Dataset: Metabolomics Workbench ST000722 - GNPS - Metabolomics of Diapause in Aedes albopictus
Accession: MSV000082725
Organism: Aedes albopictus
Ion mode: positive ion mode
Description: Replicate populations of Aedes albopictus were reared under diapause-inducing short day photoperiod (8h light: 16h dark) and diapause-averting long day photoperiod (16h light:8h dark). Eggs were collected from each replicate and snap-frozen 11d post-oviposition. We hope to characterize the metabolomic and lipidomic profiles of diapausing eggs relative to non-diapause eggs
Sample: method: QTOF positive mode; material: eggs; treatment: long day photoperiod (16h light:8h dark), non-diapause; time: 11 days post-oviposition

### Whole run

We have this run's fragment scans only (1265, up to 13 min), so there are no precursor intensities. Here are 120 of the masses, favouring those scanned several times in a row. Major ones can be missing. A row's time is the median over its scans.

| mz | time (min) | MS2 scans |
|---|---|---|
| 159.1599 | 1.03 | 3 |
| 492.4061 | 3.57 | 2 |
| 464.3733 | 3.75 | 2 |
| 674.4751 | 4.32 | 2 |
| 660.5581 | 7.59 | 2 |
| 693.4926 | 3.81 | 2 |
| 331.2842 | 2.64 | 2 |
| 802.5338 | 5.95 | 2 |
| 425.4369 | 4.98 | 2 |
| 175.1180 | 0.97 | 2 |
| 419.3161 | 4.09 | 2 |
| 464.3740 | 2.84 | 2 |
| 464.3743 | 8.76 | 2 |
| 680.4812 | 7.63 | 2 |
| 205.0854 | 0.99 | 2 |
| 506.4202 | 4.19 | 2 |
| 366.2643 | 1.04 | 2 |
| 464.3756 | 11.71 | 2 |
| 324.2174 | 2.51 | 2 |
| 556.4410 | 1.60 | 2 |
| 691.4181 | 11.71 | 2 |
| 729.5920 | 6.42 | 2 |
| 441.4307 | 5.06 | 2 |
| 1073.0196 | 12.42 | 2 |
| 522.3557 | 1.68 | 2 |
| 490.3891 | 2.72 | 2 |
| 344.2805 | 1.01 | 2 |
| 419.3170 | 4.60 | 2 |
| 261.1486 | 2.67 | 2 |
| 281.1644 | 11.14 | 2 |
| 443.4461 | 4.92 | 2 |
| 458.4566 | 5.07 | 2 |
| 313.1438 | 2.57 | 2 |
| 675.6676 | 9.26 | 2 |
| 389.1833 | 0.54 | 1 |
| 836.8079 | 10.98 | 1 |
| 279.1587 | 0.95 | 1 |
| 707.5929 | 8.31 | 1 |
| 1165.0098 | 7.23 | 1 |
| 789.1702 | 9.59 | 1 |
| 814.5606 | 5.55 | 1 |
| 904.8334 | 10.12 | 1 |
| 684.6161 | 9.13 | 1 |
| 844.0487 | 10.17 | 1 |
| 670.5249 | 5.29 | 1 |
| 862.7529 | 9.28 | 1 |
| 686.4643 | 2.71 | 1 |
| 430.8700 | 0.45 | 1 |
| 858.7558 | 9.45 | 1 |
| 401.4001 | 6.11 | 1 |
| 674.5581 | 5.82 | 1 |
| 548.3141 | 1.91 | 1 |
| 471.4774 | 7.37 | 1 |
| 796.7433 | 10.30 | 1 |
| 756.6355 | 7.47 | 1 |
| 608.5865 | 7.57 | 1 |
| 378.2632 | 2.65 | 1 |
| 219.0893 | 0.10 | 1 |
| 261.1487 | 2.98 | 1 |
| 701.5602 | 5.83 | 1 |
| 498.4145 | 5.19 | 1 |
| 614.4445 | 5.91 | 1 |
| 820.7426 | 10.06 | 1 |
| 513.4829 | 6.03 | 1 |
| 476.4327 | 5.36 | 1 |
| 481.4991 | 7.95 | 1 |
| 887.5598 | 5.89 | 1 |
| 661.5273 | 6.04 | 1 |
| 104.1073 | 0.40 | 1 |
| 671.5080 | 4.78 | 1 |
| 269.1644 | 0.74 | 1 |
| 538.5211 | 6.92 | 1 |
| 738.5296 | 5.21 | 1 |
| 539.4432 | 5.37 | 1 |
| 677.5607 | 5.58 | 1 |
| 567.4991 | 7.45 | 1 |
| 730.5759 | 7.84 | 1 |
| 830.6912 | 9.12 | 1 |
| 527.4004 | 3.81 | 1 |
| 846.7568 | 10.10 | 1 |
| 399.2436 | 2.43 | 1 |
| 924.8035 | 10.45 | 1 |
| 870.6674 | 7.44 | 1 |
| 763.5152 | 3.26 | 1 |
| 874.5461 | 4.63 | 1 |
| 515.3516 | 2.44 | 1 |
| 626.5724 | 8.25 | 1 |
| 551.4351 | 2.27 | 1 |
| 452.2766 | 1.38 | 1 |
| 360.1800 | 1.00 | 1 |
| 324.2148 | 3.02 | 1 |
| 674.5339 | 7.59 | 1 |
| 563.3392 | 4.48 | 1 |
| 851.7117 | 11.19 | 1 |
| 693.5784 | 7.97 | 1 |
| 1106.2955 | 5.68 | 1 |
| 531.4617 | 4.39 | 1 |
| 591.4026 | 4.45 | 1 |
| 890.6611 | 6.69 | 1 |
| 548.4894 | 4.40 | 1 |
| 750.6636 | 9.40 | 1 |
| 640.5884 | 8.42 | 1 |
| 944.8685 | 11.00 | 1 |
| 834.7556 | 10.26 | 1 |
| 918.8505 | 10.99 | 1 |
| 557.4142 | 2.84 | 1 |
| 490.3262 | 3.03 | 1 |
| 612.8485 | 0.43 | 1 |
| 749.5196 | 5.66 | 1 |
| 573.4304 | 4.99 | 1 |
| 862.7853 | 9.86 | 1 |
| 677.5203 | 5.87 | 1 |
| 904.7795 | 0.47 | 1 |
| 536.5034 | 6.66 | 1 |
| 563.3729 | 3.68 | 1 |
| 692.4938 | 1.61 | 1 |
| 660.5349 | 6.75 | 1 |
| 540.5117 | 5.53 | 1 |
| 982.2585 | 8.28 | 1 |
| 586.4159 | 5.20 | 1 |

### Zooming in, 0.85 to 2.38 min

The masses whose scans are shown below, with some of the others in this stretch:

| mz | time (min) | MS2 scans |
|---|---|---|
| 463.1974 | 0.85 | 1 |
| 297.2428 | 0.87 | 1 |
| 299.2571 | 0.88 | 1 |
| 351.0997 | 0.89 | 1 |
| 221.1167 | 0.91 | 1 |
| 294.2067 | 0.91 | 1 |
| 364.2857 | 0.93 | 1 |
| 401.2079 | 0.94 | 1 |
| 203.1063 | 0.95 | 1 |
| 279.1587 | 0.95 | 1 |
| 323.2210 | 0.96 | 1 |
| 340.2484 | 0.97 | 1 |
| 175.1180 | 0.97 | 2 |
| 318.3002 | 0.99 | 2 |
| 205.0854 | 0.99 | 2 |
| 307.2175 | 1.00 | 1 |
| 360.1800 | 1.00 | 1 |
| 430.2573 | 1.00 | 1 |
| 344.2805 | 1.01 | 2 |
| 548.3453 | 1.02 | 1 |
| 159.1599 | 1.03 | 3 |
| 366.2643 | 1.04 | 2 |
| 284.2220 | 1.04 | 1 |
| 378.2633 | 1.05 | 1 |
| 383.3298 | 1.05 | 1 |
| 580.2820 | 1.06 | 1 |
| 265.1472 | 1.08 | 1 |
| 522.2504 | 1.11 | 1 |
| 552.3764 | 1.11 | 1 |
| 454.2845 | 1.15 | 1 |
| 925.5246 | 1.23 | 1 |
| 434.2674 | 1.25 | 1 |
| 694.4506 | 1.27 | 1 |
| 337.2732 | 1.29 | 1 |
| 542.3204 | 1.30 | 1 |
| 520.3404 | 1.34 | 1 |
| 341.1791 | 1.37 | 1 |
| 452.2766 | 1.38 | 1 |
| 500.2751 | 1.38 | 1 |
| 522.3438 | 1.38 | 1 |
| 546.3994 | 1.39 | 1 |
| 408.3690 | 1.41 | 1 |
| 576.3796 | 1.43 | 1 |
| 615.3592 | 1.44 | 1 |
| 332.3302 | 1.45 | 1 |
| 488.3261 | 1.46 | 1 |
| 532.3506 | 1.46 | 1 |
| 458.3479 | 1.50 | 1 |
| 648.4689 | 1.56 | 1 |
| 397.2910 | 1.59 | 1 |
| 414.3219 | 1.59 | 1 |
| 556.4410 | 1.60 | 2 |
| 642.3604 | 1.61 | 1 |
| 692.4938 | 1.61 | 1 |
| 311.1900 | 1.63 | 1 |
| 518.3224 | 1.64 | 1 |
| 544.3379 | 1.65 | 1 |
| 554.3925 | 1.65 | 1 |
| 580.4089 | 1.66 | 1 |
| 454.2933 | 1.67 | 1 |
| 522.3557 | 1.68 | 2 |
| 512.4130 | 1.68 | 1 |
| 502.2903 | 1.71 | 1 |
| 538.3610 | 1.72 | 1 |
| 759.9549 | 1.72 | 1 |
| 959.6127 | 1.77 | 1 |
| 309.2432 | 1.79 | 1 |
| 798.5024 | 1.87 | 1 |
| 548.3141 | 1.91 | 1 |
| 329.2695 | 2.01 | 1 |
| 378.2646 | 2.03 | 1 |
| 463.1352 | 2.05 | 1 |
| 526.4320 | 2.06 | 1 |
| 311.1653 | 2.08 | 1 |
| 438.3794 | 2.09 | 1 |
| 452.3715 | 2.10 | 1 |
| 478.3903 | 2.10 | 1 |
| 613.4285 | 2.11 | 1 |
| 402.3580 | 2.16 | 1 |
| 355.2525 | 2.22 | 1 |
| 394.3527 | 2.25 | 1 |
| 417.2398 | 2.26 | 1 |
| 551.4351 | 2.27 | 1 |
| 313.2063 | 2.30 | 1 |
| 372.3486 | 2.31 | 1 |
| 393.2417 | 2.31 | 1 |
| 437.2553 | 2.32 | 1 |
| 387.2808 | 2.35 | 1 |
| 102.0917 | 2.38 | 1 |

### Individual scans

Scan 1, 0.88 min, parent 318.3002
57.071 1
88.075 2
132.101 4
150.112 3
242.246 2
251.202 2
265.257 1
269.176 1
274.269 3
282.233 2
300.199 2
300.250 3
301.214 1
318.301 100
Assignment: Ion formula probably C18H40NO3+.

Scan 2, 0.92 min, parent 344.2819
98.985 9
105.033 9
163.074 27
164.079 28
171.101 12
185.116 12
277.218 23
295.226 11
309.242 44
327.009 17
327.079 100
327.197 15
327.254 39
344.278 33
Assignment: Likely formula C19H34O4 ([M+NH4]+, ion C19H38NO4+).
Peak formulas, by exact mass:
  105.033 C7H5O+
  163.074 C10H11O2+
  171.101 C9H15O3+
  185.116 C10H17O3+
  277.218 C18H29O2+
  295.226 C18H31O3+
  309.242 C19H33O3+ (loss of H2O + NH3)
  327.254 C19H35O4+ (loss of NH3)
  344.278 C19H38NO4+ precursor

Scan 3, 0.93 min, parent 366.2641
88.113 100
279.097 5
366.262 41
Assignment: Ion formula probably C21H36NO4+.
Chance of each structure for C21H35NO4 [M+H]+:
  CCCCCCCCCCCCNC(Cc1ccc(O)c(O)c1)C(=O)O, p=0.05
  something else, p=0.95
Peak formulas, by exact mass:
  88.113 C5H14N+
  366.262 C21H36NO4+ precursor

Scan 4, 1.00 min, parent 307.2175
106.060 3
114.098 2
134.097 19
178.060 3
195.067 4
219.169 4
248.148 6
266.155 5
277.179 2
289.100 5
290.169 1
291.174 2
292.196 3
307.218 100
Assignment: Ion formula probably C21H27N2+.

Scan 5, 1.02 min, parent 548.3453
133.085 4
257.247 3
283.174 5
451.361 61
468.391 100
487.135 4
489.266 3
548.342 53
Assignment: Ion formula probably C24H54NO10S+.

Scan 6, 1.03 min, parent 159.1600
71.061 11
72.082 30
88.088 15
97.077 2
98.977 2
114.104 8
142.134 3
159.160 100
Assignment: Likely formula C7H18N4 ([M+H]+, ion C7H19N4+).
Chance of each structure for C7H18N4 [M+H]+:
  CN(C)C(=N)NCCCCN (in silico), p=0.20
  CCNC(=N)NCCCCN, p=0.07
  something else, p=0.73
Peak formulas, by exact mass:
  71.061 C3H7N2+ (loss of C4H12N2)
  88.088 C3H10N3+ (loss of C4H9N)
  114.104 C5H12N3+ (loss of C2H7N)
  142.134 C7H16N3+ (loss of NH3)
  159.160 C7H19N4+ precursor

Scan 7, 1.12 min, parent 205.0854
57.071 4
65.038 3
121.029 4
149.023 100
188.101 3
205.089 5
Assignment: Likely Monobutyl phthalate, CCCCOC(=O)c1ccccc1C(=O)O or a close isomer (C12H14O4, [M+H-H2O]+).
Chance of each structure for C12H14O4 [M+H-H2O]+:
  Monobutyl phthalate, CCCCOC(=O)c1ccccc1C(=O)O, p=0.41
  something else, p=0.59
Peak formulas, by exact mass:
  121.029 C7H5O2+ (loss of C5H8O)
  149.023 C8H5O3+ (loss of C4H8)

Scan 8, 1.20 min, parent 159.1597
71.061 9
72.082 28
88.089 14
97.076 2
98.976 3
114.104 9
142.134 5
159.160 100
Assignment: Likely formula C7H18N4 ([M+H]+, ion C7H19N4+).

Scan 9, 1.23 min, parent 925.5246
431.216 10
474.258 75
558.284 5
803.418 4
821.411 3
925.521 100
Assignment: Tentatively the lipid LPE 16:1 (C21H42NO7P, [2M+Na]+). Another ion of the same compound would help confirm this.

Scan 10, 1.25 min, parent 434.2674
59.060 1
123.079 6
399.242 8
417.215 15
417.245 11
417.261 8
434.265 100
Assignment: Appears at about the same time as scan 9, and together they fit one molecule, C21H42NO7P, as [2M+Na]+ there and [M+H-H2O]+ here. So this ion is probably C21H41NO6P+.

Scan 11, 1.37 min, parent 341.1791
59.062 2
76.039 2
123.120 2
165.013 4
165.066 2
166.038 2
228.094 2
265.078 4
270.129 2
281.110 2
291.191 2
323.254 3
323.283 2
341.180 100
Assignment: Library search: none. No formula scored well. Fragments with one fitting formula: 76.039 C2H6NO2+.

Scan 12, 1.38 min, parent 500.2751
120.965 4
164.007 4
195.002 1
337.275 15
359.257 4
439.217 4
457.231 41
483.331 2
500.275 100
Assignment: [M+Na]+ of LPE 18:2, C23H44NO7P.
Peak formulas, by exact mass:
  164.007 C2H8NNaO4P+
  337.275 C21H37O3+
  359.257 C21H36NaO3+
  457.231 C21H39NaO7P+ (loss of C2H5N)
  500.275 C23H44NNaO7P+ precursor

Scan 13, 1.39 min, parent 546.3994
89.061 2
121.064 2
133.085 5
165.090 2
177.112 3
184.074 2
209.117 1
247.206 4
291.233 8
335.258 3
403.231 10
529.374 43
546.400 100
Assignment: Likely formula C29H52O8 ([M+NH4]+, ion C29H56NO8+). Class: Benzene and substituted derivatives.
Chance of each structure for C29H52O8 [M+NH4]+:
  CCCCCCC(C)(C)c1ccc(OCCOCCOCCOCCOCCOCCOCCO)cc1, p=0.29
  CCCCCCCCCc1ccc(OCCOCCOCCOCCOCCOCCOCCO)cc1, p=0.15
  CCC(C)CCC(CC)c1ccc(OCCOCCOCCOCCOCCOCCOCCO)cc1, p=0.05
  CC(C)CCCCCCc1ccc(OCCOCCOCCOCCOCCOCCOCCO)cc1, p=0.04
  something else, p=0.47
Peak formulas, by exact mass:
  165.090 C10H13O2+
  247.206 C17H27O+
  291.233 C19H31O2+
  403.231 C20H35O8+
  529.374 C29H53O8+ (loss of NH3)
  546.400 C29H56NO8+ precursor

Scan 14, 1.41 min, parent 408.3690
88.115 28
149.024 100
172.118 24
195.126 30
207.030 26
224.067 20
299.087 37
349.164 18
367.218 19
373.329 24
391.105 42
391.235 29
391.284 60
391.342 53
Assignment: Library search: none. No formula scored well. Losses from the precursor: NH3 to 391.342, H2O + NH3 to 373.329. Fragments with one fitting formula: 172.118 C6H14N5O+.

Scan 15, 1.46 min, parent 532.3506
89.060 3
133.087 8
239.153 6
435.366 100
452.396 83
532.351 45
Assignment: [M+NH4]+ of C24H50O9S; a weak lead is CCCCCCCCCCCCCCOCCOCCOCCOCCOCCOS(=O)(=O)O or something close to it.
Peak formulas, by exact mass:
  133.087 C6H13O3+
  435.366 C24H51O6+ (loss of H3NO3S)
  532.351 C24H54NO9S+ precursor

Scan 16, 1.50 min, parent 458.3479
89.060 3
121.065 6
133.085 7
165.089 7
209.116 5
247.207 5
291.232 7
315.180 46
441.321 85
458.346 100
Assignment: Likely formula C25H44O6 ([M+NH4]+, ion C25H48NO6+).
Chance of each structure for C25H44O6 [M+NH4]+:
  CCCCCCC(C)(C)c1ccc(OCCOCCOCCOCCOCCO)cc1, p=0.50
  CCCCCCCCCc1ccc(OCCOCCOCCOCCOCCO)cc1, p=0.06
  CCC(C)CCC(CC)c1ccc(OCCOCCOCCOCCOCCO)cc1, p=0.04
  CCCCCC(C)(CC)c1ccc(OCCOCCOCCOCCOCCO)cc1, p=0.04
  something else, p=0.36
Peak formulas, by exact mass:
  121.065 C8H9O+
  209.116 C12H17O3+
  247.207 C17H27O+
  315.180 C16H27O6+
  441.321 C25H45O6+ (loss of NH3)
  458.346 C25H48NO6+ precursor

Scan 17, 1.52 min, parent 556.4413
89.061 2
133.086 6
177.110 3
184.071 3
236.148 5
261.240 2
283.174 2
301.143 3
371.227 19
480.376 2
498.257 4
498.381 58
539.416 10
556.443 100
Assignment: Likely formula C28H58O9 ([M+NH4]+, ion C28H62NO9+).

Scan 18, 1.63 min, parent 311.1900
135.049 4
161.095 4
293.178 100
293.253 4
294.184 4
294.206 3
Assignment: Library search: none. Formula candidates: C16H28N2O2P+ 0.15. Losses from the precursor: H2O to 293.178.

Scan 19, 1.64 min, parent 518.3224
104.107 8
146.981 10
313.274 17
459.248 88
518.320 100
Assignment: Ion formula C24H50NNaO7P+; adduct and structure open.
Peak formulas, by exact mass:
  104.107 C5H14NO+
  146.981 C2H5NaO4P+
  313.274 C19H37O3+
  459.248 C21H41NaO7P+ (loss of C3H9N)
  518.320 C24H50NNaO7P+ precursor

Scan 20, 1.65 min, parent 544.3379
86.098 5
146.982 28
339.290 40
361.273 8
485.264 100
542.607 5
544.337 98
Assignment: Ion formula C26H52NNaO7P+; adduct and structure open.
Peak formulas, by exact mass:
  146.982 C2H5NaO4P+
  339.290 C21H39O3+
  485.264 C23H43NaO7P+ (loss of C3H9N)
  544.337 C26H52NNaO7P+ precursor

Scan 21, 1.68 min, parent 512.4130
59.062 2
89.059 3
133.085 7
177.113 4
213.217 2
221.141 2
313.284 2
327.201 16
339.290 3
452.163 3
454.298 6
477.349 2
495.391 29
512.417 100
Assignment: Likely formula C26H54O8 ([M+NH4]+, ion C26H58NO8+). A better scan would help confirm this.
Chance of each structure for C26H54O8 [M+NH4]+:
  Dodecylheptaglycol, CCCCCCCCCCCCOCCOCCOCCOCCOCCOCCOCCO, p=0.41
  something else, p=0.59
Peak formulas, by exact mass:
  89.059 C4H9O2+
  133.085 C6H13O3+
  177.113 C8H17O4+
  327.201 C14H31O8+
  495.391 C26H55O8+ (loss of NH3)
  512.417 C26H58NO8+ precursor

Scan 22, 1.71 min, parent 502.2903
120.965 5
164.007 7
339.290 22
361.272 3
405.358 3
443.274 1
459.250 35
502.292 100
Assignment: [M+Na]+ of C23H46NO7P. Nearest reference: LPE 18:1; the fit is partial.
Peak formulas, by exact mass:
  164.007 C2H8NNaO4P+
  339.290 C21H39O3+
  361.272 C21H38NaO3+
  459.250 C21H41NaO7P+ (loss of C2H5N)
  502.292 C23H46NNaO7P+ precursor

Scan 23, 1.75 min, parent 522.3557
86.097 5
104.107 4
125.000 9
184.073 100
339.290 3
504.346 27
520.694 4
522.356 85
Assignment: Level 3: LPC 18:1 | C26H52NO7P | [M+H]+. Double-bond position and branching are not determined.
Peak formulas, by exact mass:
  86.097 C5H12N+
  104.107 C5H14NO+
  125.000 C2H6O4P+
  184.073 C5H15NO4P+
  504.346 C26H51NO6P+ (loss of H2O)
  522.356 C26H53NO7P+ precursor

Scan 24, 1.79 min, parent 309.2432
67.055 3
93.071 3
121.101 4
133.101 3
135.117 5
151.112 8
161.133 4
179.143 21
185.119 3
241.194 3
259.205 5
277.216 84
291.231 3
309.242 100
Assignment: Ion formula C19H33O3+; adduct and structure open.
Peak formulas, by exact mass:
  93.071 C7H9+
  121.101 C9H13+
  135.117 C10H15+
  151.112 C10H15O+
  161.133 C12H17+
  179.143 C12H19O+
  259.205 C18H27O+
  277.216 C18H29O2+ (loss of CH4O)
  309.242 C19H33O3+ precursor

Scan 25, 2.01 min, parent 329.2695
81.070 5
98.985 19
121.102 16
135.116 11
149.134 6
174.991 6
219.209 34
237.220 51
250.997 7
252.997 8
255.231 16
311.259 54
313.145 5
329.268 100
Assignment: Ion formula C19H37O4+; adduct and structure open.
Peak formulas, by exact mass:
  81.070 C6H9+
  121.102 C9H13+
  135.116 C10H15+
  219.209 C16H27+
  237.220 C16H29O+ (loss of C3H8O3)
  255.231 C16H31O2+ (loss of C3H6O2)
  311.259 C19H35O3+ (loss of H2O)
  329.268 C19H37O4+ precursor

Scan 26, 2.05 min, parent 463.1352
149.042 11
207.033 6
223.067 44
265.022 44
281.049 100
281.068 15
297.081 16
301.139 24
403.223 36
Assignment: Likely siloxane background ion. A better scan would help confirm this.

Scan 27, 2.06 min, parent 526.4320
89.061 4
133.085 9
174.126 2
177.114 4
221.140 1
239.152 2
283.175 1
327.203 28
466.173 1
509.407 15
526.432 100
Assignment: Likely formula C27H56O8 ([M+NH4]+, ion C27H60NO8+).
Peak formulas, by exact mass:
  174.126 C12H16N+
  283.175 C12H27O7+
  327.203 C14H31O8+
  509.407 C27H57O8+ (loss of NH3)
  526.432 C27H60NO8+ precursor

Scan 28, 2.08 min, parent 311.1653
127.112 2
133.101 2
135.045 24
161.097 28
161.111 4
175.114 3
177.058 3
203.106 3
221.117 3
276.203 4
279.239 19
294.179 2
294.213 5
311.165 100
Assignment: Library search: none. No formula scored well. Fragments with one fitting formula: 133.101 C10H13+, 127.112 C8H15O+.

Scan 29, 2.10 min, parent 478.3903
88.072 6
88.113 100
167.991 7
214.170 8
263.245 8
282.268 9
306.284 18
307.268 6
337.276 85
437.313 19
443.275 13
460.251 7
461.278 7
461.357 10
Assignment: Ion formula C29H52NO4+; adduct and structure open.
Peak formulas, by exact mass:
  88.113 C5H14N+
  337.276 C21H37O3+

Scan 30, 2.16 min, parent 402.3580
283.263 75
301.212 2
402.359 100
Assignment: Ion formula C23H48NO4+; adduct and structure open.
Peak formulas, by exact mass:
  283.263 C18H35O2+
  402.359 C23H48NO4+ precursor

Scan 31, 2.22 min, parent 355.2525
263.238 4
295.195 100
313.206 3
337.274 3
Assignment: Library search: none. Formula candidates: C19H36N2O2P+ 0.10.

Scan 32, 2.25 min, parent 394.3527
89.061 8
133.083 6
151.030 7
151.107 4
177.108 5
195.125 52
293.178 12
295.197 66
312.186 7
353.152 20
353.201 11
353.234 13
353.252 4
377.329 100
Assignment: Ion formula C21H48NO5+; adduct and structure open. A better scan would help confirm this.

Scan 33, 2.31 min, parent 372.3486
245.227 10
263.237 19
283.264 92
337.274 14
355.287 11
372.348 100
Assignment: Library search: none. Formula candidates: C22H46NO3+ 0.48.

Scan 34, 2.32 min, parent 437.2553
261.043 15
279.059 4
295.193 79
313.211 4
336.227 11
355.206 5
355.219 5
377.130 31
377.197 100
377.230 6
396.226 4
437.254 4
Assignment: Ion formula probably C25H33N4O3+.
Peak formulas, by exact mass:
  377.197 C22H25N4O2+ (loss of C3H8O)
  396.226 C23H30N3O3+ (loss of C2H3N)
  437.254 C25H33N4O3+ precursor

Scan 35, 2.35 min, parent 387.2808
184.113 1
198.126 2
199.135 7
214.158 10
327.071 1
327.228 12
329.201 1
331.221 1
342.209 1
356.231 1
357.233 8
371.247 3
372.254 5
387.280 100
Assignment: Likely formula C27H34N2 ([M+H]+, ion C27H35N2+).
Chance of each structure for C27H34N2 [M+H]+:
  CC1=CC(C)(C)Nc2ccc(C(C)(C)c3ccc4c(c3)C(C)=CC(C)(C)N4)cc21, p=0.51
  CC(C)(c1ccc2c3c1CCCN3CCC2)c1ccc2c3c1CCCN3CCC2, p=0.06
  CC1=CC(C)(C)Nc2cc(C(C)(C)c3ccc4c(c3)NC(C)(C)C=C4C)ccc21, p=0.04
  something else, p=0.39
Peak formulas, by exact mass:
  184.113 C13H14N+
  198.126 C14H16N+
  199.135 C14H17N+•
  214.158 C15H20N+
  329.201 C23H25N2+ (loss of C4H10)
  357.233 C25H29N2+ (loss of C2H6)
  371.247 C26H31N2+ (loss of CH4)
  372.254 C26H32N2+•
  387.280 C27H35N2+ precursor

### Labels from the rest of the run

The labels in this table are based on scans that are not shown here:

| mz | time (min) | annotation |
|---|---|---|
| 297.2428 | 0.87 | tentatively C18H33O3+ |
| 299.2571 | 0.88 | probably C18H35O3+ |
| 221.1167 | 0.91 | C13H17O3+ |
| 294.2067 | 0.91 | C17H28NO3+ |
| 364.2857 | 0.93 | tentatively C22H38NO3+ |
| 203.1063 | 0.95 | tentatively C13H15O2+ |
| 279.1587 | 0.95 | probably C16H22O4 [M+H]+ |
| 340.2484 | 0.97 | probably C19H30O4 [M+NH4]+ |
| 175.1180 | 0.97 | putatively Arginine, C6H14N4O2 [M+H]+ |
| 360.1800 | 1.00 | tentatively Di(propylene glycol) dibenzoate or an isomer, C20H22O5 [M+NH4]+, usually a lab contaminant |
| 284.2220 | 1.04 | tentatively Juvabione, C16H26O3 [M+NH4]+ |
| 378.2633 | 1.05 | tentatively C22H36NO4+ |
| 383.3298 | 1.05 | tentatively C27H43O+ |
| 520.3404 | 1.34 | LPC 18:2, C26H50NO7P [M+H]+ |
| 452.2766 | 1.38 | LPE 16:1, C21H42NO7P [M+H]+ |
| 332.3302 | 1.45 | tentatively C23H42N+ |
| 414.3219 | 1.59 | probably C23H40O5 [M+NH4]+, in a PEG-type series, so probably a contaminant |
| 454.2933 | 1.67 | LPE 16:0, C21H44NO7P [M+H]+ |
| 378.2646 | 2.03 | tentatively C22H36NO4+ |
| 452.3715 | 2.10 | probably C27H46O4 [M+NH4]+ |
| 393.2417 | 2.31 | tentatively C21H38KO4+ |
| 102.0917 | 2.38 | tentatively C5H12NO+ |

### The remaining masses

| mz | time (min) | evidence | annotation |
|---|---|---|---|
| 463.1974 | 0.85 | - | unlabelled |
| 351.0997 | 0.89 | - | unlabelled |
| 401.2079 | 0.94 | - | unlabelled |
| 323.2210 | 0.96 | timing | probably [M+H]+ of the molecule that gives 340.2484 (C19H30O4) |
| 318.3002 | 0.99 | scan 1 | tentatively C18H40NO3+ |
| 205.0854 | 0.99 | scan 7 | likely Monobutyl phthalate or an isomer, C12H14O4 [M+H-H2O]+, usually a lab contaminant |
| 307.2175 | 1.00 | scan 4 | tentatively C21H27N2+ |
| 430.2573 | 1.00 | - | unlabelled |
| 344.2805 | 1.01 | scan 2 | probably C19H34O4 [M+NH4]+ |
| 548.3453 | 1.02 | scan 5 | tentatively C24H54NO10S+ |
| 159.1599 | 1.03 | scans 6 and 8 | probably C7H18N4 [M+H]+ |
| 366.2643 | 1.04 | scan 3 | tentatively C21H36NO4+ |
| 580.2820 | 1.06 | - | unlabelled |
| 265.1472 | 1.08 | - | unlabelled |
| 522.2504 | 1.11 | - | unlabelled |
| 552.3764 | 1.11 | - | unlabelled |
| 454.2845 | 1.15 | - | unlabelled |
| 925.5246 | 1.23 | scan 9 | tentatively LPE 16:1, C21H42NO7P [2M+Na]+ |
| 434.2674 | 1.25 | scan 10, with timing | probably [M+H-H2O]+ of the molecule that gives 925.5246 (tentatively LPE 16:1) |
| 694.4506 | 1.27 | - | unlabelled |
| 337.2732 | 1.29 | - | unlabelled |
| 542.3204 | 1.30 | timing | probably [M+Na]+ of the molecule that gives 520.3404 (LPC 18:2) |
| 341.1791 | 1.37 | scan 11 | unlabelled |
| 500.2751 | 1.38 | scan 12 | LPE 18:2, C23H44NO7P [M+Na]+ |
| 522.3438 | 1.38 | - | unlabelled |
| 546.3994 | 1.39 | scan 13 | probably C29H52O8 [M+NH4]+, in a PEG-type series, so probably a contaminant |
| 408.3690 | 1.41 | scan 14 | unlabelled |
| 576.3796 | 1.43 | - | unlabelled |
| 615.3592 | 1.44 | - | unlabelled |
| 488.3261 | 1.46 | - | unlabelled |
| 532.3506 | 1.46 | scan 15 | tentatively CCCCCCCCCCCCCCOCCOCCOCCOCCOCCOS(=O)(=O)O or an isomer, C24H50O9S [M+NH4]+, usually a lab contaminant |
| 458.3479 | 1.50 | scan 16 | probably C25H44O6 [M+NH4]+, in a PEG-type series, so probably a contaminant |
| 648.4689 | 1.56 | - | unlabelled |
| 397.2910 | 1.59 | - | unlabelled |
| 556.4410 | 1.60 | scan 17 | probably C28H58O9 [M+NH4]+ |
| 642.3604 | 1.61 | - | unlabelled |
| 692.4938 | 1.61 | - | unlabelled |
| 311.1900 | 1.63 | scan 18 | unlabelled |
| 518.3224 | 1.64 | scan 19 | C24H50NNaO7P+ |
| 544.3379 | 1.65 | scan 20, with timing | probably [M+Na]+ of the molecule that gives 522.3557 (LPC 18:1) |
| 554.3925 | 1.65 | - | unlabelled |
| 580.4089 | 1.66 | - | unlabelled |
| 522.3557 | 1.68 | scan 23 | LPC 18:1, C26H52NO7P [M+H]+ |
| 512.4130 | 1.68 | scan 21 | probably C26H54O8 [M+NH4]+ |
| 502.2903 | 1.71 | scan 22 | tentatively LPE 18:1 or an isomer, C23H46NO7P [M+Na]+ |
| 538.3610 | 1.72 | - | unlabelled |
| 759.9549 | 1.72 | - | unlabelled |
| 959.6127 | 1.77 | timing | probably [2M+H]+ of the molecule that gives 502.2903 (tentatively LPE 18:1 or an isomer) |
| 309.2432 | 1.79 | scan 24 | C19H33O3+ |
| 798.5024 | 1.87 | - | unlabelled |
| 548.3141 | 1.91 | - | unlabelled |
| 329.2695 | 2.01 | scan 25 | C19H37O4+ |
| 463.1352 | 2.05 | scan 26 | probably a siloxane background ion |
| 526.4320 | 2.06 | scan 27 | probably C27H56O8 [M+NH4]+ |
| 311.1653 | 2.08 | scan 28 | unlabelled |
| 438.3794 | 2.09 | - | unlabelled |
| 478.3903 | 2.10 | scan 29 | C29H52NO4+ |
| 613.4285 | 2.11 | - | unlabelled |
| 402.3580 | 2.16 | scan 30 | C23H48NO4+ |
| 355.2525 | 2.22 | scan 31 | unlabelled |
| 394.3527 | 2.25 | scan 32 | probably C21H48NO5+ |
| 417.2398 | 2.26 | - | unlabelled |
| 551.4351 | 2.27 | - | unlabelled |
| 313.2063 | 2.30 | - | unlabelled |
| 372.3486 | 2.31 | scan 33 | unlabelled |
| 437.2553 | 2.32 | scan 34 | tentatively C25H33N4O3+ |
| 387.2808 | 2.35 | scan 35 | probably C27H34N2 [M+H]+ |

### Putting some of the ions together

- At 0.97 min, 2 masses probably come from one molecule, C19H30O4: 340.2484 [M+NH4]+ and 323.2210 [M+H]+.
- At 1.23 min, 2 masses probably come from one molecule, tentatively LPE 16:1 (C21H42NO7P): 925.5246 [2M+Na]+ and 434.2674 [M+H-H2O]+.
- At 1.34 min, 2 masses probably come from one molecule, LPC 18:2 (C26H50NO7P): 520.3404 [M+H]+ and 542.3204 [M+Na]+.
- At 1.68 min, 2 masses probably come from one molecule, LPC 18:1 (C26H52NO7P): 522.3557 [M+H]+ and 544.3379 [M+Na]+.
- At 1.71 min, 2 masses probably come from one molecule, tentatively LPE 18:1 or an isomer (C23H46NO7P): 502.2903 [M+Na]+ and 959.6127 [2M+H]+.